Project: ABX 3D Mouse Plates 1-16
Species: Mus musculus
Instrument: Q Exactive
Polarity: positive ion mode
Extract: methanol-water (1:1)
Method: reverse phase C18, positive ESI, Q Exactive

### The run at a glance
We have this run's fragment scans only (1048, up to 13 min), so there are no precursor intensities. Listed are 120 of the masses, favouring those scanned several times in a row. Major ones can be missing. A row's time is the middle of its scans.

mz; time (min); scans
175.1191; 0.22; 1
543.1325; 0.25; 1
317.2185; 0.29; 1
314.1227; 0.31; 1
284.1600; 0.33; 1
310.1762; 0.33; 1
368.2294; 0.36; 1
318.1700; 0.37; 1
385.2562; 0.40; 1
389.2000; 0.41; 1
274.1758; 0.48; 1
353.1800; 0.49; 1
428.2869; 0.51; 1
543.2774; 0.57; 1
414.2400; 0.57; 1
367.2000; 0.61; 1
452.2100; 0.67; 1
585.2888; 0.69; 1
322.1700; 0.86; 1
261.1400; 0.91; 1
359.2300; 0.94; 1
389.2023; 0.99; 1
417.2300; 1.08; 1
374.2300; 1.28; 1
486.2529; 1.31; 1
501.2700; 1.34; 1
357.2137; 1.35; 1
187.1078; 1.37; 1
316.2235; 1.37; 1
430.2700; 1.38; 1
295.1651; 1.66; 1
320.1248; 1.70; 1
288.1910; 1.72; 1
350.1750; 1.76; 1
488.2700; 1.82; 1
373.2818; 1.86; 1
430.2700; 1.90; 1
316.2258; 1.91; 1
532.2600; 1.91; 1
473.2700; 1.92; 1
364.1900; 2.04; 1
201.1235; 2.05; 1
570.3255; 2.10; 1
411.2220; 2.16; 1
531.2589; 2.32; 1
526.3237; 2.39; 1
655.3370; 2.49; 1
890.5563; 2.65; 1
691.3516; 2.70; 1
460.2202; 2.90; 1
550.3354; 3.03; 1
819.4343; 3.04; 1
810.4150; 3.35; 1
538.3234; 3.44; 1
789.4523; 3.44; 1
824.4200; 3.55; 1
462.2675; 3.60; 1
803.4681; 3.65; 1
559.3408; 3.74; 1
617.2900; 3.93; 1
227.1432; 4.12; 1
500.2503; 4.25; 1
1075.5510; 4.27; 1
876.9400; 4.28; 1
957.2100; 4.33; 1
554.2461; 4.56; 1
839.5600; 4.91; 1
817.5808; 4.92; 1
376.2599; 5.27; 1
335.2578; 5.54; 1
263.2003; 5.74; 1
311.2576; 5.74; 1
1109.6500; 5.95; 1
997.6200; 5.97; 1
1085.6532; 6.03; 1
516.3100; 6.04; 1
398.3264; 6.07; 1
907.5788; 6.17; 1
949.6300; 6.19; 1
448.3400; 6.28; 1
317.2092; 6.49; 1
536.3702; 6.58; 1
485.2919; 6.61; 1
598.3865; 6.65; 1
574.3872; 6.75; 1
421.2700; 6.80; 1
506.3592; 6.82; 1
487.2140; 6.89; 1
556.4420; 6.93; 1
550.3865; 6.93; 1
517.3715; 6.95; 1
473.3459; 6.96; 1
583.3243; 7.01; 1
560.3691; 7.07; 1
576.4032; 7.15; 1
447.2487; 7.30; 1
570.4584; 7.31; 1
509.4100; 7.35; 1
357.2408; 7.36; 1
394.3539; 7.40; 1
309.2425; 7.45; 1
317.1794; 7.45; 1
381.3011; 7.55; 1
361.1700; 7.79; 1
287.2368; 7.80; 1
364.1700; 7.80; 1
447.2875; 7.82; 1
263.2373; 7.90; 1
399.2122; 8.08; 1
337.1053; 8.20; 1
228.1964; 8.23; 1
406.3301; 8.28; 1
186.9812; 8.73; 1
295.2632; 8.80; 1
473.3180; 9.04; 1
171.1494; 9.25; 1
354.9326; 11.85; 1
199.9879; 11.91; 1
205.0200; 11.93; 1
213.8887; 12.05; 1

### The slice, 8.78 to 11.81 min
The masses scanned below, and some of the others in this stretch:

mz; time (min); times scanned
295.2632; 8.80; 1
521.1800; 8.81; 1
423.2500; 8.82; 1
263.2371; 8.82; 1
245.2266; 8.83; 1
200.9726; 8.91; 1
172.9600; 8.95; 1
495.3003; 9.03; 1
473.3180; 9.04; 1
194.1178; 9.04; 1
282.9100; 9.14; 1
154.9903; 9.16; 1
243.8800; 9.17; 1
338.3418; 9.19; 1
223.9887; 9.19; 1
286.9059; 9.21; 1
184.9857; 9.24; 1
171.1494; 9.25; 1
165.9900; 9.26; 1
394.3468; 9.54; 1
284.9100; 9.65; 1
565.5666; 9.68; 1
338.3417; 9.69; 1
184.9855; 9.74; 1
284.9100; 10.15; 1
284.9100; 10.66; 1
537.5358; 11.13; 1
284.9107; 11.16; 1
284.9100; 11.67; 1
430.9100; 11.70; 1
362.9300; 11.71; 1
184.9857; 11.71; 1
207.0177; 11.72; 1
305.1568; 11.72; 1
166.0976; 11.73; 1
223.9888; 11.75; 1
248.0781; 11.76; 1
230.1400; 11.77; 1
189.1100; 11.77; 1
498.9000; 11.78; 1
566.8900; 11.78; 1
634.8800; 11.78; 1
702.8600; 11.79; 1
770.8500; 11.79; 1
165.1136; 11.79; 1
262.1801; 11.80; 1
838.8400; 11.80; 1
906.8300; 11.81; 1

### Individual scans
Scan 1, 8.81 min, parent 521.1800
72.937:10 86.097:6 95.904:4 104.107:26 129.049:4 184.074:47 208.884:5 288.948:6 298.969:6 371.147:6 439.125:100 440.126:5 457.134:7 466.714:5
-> Fragments with one fitting formula: 104.107 C5H14NO+, 86.097 C5H12N+. Often a marker: 104.107 (choline); isomers are possible.

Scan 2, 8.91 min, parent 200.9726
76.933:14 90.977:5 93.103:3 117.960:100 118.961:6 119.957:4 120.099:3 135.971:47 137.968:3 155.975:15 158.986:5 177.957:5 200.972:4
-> Likely inorganic or metal-containing ion. Estimated probability 0.80.

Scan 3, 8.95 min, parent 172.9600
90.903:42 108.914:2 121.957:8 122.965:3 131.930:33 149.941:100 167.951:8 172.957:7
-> Likely inorganic or metal-containing ion. Estimated probability 0.80.

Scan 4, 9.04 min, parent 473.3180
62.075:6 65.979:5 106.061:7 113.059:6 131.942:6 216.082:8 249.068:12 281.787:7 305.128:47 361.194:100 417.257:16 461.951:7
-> C29H46O3P+; most likely C29H45O3P as [M+H]+. No structure assigned. Estimated probability 0.89. Likely class: Benzene and substituted derivatives.
Peak assignments:
- 249.068 C13H14O3P+
- 361.194 C21H30O3P+ (C8H16 lost)
- 417.257 C25H38O3P+ (C4H8 lost)
Ranked candidates for C29H45O3P [M+H]+:
- CC(C)(C)c1ccc(OP(C)(=O)Oc2ccc(C(C)(C)C)cc2C(C)(C)C)c(C(C)(C)C)c1, p=0.25
- bis(2,4-ditert-butylphenyl) methyl phosphite, COP(Oc1ccc(C(C)(C)C)cc1C(C)(C)C)Oc1ccc(C(C)(C)C)cc1C(C)(C)C, p=0.14
- Cc1cc(C(C)(C)C)c(OP(O)Oc2ccc(C(C)(C)C)cc2C(C)(C)C)c(C(C)(C)C)c1, p=0.11
- none of these, p=0.50

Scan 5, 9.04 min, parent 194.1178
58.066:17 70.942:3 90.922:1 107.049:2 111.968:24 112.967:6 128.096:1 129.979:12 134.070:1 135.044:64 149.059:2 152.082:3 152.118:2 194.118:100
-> Ion formula C11H16NO2+; adduct and structure open. A better scan would help confirm this. Estimated probability 0.97.
Peak assignments:
- 58.066 C3H8N+ (C8H8O2 lost)
- 135.044 C8H7O2+ (C3H9N lost)
- 194.118 C11H16NO2+ precursor
Ranked candidates for C11H16NO2 [M]+:
- (4-carboxyphenyl)methyl-trimethylazanium, C[N+](C)(C)Cc1ccc(C(=O)O)cc1, p=0.47
- none of these, p=0.53

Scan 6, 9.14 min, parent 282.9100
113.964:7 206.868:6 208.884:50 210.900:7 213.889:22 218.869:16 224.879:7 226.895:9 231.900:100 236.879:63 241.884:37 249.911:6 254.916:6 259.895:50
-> Likely inorganic or metal-containing ion. Estimated probability 0.80.

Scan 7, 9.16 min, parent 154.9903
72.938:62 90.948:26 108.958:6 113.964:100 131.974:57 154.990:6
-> Likely inorganic or metal-containing ion. Estimated probability 0.80.

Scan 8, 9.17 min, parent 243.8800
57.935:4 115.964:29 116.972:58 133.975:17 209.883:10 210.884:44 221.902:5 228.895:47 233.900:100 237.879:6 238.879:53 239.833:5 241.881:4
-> Likely inorganic or metal-containing ion. Estimated probability 0.80.

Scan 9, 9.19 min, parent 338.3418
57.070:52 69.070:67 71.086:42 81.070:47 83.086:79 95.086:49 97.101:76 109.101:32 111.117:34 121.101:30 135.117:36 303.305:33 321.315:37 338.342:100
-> C22H44NO+; most likely C22H43NO as [M+H]+. No structure assigned. Estimated probability 0.95. Likely class: Fatty Acyls.
Peak assignments:
- 57.070 C4H9+
- 69.070 C5H9+
- 71.086 C5H11+
- 81.070 C6H9+
- 83.086 C6H11+
- 95.086 C7H11+
- 97.101 C7H13+
- 109.101 C8H13+
- 111.117 C8H15+
- 121.101 C9H13+
- 135.117 C10H15+
- 303.305 C22H39+ (H2O + NH3 lost)
- 321.315 C22H41O+ (NH3 lost)
- 338.342 C22H44NO+ precursor

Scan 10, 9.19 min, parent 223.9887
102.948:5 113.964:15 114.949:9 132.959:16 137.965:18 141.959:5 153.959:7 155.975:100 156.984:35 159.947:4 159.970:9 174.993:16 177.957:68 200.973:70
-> Likely inorganic or metal-containing ion. Estimated probability 0.80.

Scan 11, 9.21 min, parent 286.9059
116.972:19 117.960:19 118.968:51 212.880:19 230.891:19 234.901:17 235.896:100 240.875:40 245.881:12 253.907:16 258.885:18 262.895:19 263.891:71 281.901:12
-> Likely inorganic or metal-containing ion. Estimated probability 0.80.

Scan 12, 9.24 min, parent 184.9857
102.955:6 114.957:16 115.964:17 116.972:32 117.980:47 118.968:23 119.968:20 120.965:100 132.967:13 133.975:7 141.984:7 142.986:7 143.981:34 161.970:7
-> Likely inorganic or metal-containing ion. A better scan would help confirm this. Estimated probability 0.78.

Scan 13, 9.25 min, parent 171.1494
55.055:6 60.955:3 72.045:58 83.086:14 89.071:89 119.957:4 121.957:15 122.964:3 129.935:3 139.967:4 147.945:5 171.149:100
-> C9H19N2O+; most likely C9H18N2O as [M+H]+. No structure assigned. Estimated probability 0.88.
Peak assignments:
- 55.055 C4H7+ (C5H12N2O lost)
- 72.045 C3H6NO+ (C6H13N lost)
- 83.086 C6H11+ (C3H8N2O lost)
- 89.071 C3H9N2O+ (C6H10 lost)
- 171.149 C9H19N2O+ precursor
Ranked candidates for C9H18N2O [M+H]+:
- 3-Cyclohexyl-1,1-dimethylurea, CN(C)C(=O)NC1CCCCC1, p=0.27
- none of these, p=0.73

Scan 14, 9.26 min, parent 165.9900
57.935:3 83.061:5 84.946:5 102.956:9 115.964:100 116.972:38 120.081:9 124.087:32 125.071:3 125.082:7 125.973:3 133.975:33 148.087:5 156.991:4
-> Likely inorganic or metal-containing ion. Estimated probability 0.80.

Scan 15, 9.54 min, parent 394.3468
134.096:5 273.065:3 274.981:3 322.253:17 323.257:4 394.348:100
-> [M+H]+ of C28H43N; best candidate, uncertain: DODPA, CC(C)(C)CC(C)(C)c1ccc(Nc2ccc(C(C)(C)CC(C)(C)C)cc2)cc1. Estimated probability 0.66. Likely class: Benzene and substituted derivatives.
Peak assignments:
- 134.096 C9H12N+
- 322.253 C23H32N+ (C5H12 lost)
- 394.348 C28H44N+ precursor
Ranked candidates for C28H43N [M+H]+:
- DODPA, CC(C)(C)CC(C)(C)c1ccc(Nc2ccc(C(C)(C)CC(C)(C)C)cc2)cc1, p=0.66
- CCCCCC(C)(C)c1ccc(Nc2ccc(C(C)(C)CCCCC)cc2)cc1, p=0.04
- CCC(C)(C)C(C)(C)c1ccc(Nc2ccc(C(C)(C)C(C)(C)CC)cc2)cc1, p=0.03
- none of these, p=0.27

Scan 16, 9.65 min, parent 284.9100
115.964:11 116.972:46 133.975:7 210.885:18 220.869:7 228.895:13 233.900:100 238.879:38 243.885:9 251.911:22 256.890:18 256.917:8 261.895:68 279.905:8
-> Likely inorganic or metal-containing ion. Estimated probability 0.80.

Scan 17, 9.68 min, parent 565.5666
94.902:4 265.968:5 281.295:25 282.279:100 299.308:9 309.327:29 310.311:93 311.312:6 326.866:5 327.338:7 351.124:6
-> [M+H]+ of C36H72N2O2; probably N-[2-(hexadecanoylamino)ethyl]octadecanamide, CCCCCCCCCCCCCCCCCC(=O)NCCNC(=O)CCCCCCCCCCCCCCC or a near isomer. Estimated probability 0.73.
Peak assignments:
- 281.295 C18H37N2+
- 282.279 C18H36NO+
- 309.327 C20H41N2+
- 310.311 C20H40NO+
- 327.338 C20H43N2O+

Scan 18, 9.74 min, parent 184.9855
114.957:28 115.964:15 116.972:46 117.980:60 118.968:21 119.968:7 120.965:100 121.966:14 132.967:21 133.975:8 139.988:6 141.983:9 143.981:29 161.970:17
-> Likely inorganic or metal-containing ion. A better scan would help confirm this. Estimated probability 0.78.

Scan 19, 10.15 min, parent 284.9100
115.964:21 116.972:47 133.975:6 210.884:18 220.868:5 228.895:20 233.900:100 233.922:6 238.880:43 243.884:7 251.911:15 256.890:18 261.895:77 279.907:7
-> Likely inorganic or metal-containing ion. Estimated probability 0.80.

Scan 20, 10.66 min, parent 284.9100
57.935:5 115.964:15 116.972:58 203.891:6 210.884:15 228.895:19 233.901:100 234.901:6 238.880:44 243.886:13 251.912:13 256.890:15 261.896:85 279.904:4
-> Likely inorganic or metal-containing ion. Estimated probability 0.80.

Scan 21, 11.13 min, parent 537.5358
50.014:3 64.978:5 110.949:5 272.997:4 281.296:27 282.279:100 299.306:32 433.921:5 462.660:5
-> Tentatively N-[2-(hexadecanoylamino)ethyl]hexadecanamide, CCCCCCCCCCCCCCCC(=O)NCCNC(=O)CCCCCCCCCCCCCCC or a related isomer (C34H68N2O2, [M+H]+). Estimated probability 0.54. Likely class: Fatty Acyls.
Peak assignments:
- 281.296 C18H37N2+
- 282.279 C18H36NO+
- 299.306 C18H39N2O+

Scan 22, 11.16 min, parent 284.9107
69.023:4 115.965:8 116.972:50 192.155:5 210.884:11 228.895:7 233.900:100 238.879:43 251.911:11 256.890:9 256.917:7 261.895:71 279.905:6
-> Likely inorganic or metal-containing ion. Estimated probability 0.80.

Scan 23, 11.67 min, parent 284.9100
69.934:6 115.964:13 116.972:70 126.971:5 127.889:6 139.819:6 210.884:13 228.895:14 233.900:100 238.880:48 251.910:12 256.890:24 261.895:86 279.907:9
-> Likely inorganic or metal-containing ion. Estimated probability 0.80.

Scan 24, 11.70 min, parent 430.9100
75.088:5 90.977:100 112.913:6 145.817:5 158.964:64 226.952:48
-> Likely salt cluster ion. Estimated probability 0.80.

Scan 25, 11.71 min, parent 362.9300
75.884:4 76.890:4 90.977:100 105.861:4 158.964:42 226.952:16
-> Likely salt cluster ion. Estimated probability 0.97.

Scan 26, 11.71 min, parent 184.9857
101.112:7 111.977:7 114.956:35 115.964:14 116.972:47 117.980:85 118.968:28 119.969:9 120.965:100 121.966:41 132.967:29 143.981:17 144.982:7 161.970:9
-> Likely inorganic or metal-containing ion. Estimated probability 0.65.

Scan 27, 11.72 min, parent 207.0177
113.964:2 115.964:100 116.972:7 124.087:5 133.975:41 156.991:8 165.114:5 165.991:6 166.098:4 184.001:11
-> Unknown.

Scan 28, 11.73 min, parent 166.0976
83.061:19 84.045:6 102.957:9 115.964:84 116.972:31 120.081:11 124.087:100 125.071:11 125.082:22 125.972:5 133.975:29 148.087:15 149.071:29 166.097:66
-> Ion formula C8H12N3O+; adduct and structure open. A better scan would help confirm this.

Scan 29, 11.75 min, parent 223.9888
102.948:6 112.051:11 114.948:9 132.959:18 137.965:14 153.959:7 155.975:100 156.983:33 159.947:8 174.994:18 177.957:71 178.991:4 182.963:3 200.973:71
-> Likely inorganic or metal-containing ion. Estimated probability 0.80.

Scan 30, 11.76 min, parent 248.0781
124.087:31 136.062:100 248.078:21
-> Best ion formula, uncertain: C10H10N5O3+. A better scan would help confirm this. Estimated probability 0.70.
Peak assignments:
- 136.062 C5H6N5+ (C5H4O3 lost)
- 248.078 C10H10N5O3+ precursor

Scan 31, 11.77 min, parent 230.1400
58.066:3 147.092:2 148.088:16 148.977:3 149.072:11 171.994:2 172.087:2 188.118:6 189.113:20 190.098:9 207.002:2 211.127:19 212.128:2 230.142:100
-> Fragments with one fitting formula: 172.087 C10H10N3+, 147.092 C9H11N2+, 58.066 C3H8N+.

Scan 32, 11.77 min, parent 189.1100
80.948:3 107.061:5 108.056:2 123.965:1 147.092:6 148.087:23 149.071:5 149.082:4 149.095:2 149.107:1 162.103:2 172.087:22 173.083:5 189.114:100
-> Fragments with one fitting formula: 108.056 C5H6N3+, 107.061 C6H7N2+.

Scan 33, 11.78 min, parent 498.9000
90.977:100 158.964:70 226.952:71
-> Likely salt cluster ion. Estimated probability 0.96.

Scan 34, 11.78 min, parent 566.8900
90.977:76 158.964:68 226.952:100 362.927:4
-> Likely salt cluster ion. Estimated probability 0.80.

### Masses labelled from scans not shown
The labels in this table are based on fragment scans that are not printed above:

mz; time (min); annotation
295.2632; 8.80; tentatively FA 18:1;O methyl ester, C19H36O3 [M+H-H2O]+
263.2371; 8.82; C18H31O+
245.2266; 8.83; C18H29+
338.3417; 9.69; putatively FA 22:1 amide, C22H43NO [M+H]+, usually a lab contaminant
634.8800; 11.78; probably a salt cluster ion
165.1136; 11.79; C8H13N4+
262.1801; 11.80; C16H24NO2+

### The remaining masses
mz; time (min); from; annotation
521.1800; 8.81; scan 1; unknown
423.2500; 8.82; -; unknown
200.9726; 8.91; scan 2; probably an inorganic or metal-containing ion
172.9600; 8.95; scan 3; probably an inorganic or metal-containing ion
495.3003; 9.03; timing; probably [M+Na]+ of the molecule that gives 473.3180 (C29H45O3P)
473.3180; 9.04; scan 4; probably C29H45O3P [M+H]+
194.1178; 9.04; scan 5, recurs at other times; probably C11H16NO2+ (perhaps background, or a peak's tail)
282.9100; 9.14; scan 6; probably an inorganic or metal-containing ion
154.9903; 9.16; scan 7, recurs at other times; probably an inorganic or metal-containing ion (perhaps background, or a peak's tail)
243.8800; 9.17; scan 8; probably an inorganic or metal-containing ion
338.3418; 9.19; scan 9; probably C22H43NO [M+H]+
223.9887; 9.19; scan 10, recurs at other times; probably an inorganic or metal-containing ion (perhaps background, or a peak's tail)
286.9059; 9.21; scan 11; probably an inorganic or metal-containing ion
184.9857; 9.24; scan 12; probably an inorganic or metal-containing ion
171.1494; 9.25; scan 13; probably C9H18N2O [M+H]+
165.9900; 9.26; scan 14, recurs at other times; probably an inorganic or metal-containing ion (perhaps background, or a peak's tail)
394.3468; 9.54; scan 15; tentatively DODPA, C28H43N [M+H]+, usually a lab contaminant
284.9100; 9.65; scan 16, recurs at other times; probably an inorganic or metal-containing ion (perhaps background, or a peak's tail)
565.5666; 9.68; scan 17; likely N-[2-(hexadecanoylamino)ethyl]octadecanamide or an isomer, C36H72N2O2 [M+H]+, usually a lab contaminant
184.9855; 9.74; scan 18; probably an inorganic or metal-containing ion
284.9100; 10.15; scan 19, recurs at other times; probably an inorganic or metal-containing ion (perhaps background, or a peak's tail)
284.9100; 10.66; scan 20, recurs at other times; probably an inorganic or metal-containing ion (perhaps background, or a peak's tail)
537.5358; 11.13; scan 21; tentatively N-[2-(hexadecanoylamino)ethyl]hexadecanamide or an isomer, C34H68N2O2 [M+H]+, usually a lab contaminant
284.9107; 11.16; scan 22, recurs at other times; probably an inorganic or metal-containing ion (perhaps background, or a peak's tail)
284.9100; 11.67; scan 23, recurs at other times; probably an inorganic or metal-containing ion (perhaps background, or a peak's tail)
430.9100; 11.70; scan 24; probably a salt cluster ion
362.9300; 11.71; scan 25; probably a salt cluster ion
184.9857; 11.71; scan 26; probably an inorganic or metal-containing ion
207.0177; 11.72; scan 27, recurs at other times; unknown (perhaps background, or a peak's tail)
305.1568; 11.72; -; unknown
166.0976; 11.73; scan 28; probably C8H12N3O+
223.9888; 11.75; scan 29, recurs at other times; probably an inorganic or metal-containing ion (perhaps background, or a peak's tail)
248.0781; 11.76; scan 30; tentatively C10H10N5O3+
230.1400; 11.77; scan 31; unknown
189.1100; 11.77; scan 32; unknown
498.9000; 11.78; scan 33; probably a salt cluster ion
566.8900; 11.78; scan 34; probably a salt cluster ion
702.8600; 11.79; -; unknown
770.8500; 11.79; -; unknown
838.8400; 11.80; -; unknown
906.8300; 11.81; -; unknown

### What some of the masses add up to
- At 9.04 min, 2 masses probably come from one molecule, C29H45O3P: 473.3180 [M+H]+ and 495.3003 [M+Na]+.